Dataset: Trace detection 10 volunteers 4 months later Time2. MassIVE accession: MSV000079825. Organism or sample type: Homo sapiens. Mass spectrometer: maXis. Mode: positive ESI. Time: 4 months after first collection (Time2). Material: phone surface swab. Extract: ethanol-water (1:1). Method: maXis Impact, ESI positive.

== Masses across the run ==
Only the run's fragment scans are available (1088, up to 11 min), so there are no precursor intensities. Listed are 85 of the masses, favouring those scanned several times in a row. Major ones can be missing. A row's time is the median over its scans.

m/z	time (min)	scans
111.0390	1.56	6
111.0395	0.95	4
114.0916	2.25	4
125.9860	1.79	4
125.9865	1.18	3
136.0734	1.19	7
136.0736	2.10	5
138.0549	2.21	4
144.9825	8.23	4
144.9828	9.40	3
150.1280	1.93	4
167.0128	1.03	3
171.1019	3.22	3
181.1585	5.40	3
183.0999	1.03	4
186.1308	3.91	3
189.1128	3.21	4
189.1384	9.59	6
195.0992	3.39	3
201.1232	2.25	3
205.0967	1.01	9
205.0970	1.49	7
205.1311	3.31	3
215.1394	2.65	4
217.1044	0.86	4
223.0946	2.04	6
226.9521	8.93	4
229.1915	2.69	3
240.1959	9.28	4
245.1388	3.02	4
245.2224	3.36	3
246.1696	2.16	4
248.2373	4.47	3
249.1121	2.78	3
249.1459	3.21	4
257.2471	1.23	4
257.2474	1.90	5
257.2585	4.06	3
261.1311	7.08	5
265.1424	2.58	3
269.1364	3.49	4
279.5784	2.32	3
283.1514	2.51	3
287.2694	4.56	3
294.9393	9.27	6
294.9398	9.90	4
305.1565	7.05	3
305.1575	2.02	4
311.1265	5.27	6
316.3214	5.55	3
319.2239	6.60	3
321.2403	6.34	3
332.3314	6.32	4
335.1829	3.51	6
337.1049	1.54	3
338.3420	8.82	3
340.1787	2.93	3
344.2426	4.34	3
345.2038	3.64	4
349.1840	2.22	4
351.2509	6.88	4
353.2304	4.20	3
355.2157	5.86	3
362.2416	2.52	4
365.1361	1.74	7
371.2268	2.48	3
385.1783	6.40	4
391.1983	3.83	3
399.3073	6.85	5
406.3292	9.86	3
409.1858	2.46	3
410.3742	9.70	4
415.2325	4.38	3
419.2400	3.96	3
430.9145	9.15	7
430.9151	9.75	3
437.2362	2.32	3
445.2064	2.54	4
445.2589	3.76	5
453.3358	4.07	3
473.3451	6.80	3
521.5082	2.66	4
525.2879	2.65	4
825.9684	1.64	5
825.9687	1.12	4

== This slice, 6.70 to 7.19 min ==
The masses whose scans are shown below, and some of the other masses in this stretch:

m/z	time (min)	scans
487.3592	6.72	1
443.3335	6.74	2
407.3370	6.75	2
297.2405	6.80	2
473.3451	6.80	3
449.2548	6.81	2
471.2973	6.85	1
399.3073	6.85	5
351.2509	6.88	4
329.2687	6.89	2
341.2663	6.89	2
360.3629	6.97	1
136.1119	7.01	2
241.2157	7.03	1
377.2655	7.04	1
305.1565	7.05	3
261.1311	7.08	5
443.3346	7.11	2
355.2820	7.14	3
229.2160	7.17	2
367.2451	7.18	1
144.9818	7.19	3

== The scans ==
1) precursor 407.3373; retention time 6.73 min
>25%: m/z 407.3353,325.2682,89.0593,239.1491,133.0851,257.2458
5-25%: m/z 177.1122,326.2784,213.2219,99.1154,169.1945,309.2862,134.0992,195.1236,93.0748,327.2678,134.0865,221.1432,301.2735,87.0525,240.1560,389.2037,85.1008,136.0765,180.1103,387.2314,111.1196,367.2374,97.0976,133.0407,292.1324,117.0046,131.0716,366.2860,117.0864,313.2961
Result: Composition C22H47O6+; not identified further.

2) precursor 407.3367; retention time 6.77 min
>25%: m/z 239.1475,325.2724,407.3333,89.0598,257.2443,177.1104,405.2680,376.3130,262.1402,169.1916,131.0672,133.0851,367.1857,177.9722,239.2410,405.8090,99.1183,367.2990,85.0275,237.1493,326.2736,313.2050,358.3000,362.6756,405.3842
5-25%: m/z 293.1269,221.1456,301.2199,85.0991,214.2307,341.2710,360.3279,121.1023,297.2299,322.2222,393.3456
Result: Tentatively Laureth-5, CCCCCCCCCCCCOCCOCCOCCOCCOCCO or a related isomer (C22H46O6, [M+H]+).

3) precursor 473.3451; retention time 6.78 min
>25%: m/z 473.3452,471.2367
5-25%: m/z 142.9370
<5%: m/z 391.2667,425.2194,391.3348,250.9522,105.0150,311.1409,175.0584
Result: Ion formula probably C24H50NaO7+. Another ion of the same compound would help confirm this.

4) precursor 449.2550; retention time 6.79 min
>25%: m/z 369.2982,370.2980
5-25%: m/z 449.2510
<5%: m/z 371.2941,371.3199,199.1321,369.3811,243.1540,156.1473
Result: [M+Na]+ of C20H42O7S; probably 2-[2-(2-tetradecoxyethoxy)ethoxy]ethyl hydrogen sulfate, CCCCCCCCCCCCCCOCCOCCOCCOS(=O)(=O)O or a near isomer. Likely class: Organic sulfuric acids and derivatives.
Assigned peaks: 369.2982: C20H42NaO4+ (loss of SO3); 449.2510: C20H42NaO7S+ precursor

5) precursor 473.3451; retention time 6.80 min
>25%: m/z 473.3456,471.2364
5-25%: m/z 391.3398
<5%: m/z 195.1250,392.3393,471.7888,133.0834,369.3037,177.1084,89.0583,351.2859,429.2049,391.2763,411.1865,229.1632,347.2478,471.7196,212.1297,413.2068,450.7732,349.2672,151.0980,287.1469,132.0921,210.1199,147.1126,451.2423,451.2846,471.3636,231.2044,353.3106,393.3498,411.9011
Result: Ion formula probably C24H50NaO7+. Another ion of the same compound would help confirm this.

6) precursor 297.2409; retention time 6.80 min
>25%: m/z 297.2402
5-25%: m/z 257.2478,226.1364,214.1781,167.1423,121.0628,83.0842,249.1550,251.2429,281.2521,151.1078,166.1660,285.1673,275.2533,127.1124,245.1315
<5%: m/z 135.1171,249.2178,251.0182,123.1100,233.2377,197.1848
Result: Ion formula probably C18H33O3+. A better scan would help confirm this.

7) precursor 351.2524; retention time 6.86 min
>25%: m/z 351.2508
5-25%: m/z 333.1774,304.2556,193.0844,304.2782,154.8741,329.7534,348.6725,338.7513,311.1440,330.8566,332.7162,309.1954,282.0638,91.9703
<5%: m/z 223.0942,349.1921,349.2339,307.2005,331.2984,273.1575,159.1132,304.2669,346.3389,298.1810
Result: Ion formula probably C19H36NaO4+. Another ion of the same compound would help confirm this.

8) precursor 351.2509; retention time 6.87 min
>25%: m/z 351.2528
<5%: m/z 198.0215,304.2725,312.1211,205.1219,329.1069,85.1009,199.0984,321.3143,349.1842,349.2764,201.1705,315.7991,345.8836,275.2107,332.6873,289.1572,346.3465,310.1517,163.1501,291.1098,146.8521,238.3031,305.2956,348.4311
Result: Composition C19H36NaO4+; not identified further. Another ion of the same compound would help confirm this.

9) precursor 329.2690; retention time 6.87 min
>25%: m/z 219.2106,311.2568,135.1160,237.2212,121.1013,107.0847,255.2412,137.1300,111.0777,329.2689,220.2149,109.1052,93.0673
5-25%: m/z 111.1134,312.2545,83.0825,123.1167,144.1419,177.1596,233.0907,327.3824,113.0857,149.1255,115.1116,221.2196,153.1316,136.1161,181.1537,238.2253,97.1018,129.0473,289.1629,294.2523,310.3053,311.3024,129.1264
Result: Probably MG 16:1, C19H36O4, as [M+H]+. Some main peaks are unassigned, so the spectrum may be mixed.

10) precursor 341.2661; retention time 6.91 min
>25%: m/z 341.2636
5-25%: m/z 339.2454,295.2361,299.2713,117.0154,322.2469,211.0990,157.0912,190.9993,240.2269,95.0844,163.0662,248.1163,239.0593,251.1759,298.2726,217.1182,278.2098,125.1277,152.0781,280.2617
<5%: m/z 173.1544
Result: Ion formula probably C18H38NaO4+. Another ion of the same compound would help confirm this.

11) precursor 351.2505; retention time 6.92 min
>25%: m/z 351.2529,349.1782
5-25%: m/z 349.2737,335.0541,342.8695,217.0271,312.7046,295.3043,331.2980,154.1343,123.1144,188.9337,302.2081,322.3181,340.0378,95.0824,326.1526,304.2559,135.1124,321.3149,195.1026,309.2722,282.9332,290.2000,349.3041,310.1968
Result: Appears at about the same time as scan 9, and together they fit one molecule, C19H36O4, as [M+H]+ there and [M+Na]+ here. The ion is then C19H36NaO4+.

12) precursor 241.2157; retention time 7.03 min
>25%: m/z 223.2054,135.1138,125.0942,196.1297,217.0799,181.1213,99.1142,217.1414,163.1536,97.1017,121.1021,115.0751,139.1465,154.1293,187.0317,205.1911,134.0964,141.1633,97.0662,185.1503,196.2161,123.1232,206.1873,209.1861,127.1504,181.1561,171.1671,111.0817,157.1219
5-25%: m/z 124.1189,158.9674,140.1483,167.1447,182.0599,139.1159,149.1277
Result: Composition C15H29O2+; not identified further. Some main peaks are unassigned, so the spectrum may be mixed.

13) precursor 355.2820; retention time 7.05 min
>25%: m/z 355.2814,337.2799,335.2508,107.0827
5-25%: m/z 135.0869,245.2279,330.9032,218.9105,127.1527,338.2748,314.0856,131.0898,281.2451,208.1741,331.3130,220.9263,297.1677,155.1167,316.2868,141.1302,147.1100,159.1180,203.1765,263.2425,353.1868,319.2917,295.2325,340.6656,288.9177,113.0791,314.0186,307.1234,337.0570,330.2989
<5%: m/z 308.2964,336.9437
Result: Composition C21H39O4+; not identified further. A better scan would help confirm this. Some main peaks are unassigned, so the spectrum may be mixed.

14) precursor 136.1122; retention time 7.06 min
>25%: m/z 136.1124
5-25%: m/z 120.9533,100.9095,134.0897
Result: Composition C9H14N+; not identified further. A better scan would help confirm this.

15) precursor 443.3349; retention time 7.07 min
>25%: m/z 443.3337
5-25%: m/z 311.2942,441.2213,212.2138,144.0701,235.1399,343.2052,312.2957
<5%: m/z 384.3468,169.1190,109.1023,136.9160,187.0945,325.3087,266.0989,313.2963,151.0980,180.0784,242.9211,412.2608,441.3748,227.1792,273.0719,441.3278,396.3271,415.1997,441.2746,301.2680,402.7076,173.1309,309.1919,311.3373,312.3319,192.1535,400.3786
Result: Ion formula probably C23H48NaO6+. Another ion of the same compound would help confirm this.

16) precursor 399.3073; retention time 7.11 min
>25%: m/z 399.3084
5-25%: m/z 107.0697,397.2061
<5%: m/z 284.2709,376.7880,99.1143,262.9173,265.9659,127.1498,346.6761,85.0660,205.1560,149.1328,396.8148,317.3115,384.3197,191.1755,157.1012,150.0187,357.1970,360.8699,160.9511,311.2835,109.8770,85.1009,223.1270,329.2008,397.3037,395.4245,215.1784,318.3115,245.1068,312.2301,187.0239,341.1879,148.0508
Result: Ion formula probably C21H44NaO5+. Another ion of the same compound would help confirm this.

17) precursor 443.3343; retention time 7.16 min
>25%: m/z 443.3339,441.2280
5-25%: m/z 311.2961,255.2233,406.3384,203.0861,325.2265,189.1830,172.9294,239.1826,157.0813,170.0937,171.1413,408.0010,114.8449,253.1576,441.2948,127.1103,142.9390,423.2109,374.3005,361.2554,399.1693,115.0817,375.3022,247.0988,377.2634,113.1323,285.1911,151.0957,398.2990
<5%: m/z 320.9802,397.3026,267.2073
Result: Ion formula probably C23H48NaO6+. Another ion of the same compound would help confirm this.

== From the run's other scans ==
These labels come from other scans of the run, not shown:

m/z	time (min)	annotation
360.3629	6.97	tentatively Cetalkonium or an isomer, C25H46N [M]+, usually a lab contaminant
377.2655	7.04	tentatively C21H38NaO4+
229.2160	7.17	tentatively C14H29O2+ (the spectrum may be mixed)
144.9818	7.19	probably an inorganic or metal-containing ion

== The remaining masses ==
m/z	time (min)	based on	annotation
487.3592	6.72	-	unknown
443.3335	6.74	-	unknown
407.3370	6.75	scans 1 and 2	tentatively Laureth-5 or an isomer, C22H46O6 [M+H]+, usually a lab contaminant
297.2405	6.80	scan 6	tentatively C18H33O3+
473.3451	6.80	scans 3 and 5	tentatively C24H50NaO7+
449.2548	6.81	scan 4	likely 2-[2-(2-tetradecoxyethoxy)ethoxy]ethyl hydrogen sulfate or an isomer, C20H42O7S [M+Na]+, usually a lab contaminant
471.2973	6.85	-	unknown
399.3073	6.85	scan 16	tentatively C21H44NaO5+
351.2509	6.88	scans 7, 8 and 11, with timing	probably [M+Na]+ of the molecule that gives 329.2687 (likely MG 16:1)
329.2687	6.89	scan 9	likely MG 16:1, C19H36O4 [M+H]+ (the spectrum may be mixed)
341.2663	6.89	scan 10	tentatively C18H38NaO4+
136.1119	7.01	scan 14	probably C9H14N+
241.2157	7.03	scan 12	probably C15H29O2+ (the spectrum may be mixed)
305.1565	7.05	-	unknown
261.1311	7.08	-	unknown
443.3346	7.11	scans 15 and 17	tentatively C23H48NaO6+
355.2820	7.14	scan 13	probably C21H39O4+ (the spectrum may be mixed)
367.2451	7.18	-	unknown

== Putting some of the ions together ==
- At 6.89 min, 2 masses probably come from one molecule, likely MG 16:1 (C19H36O4): 329.2687 [M+H]+ and 351.2509 [M+Na]+.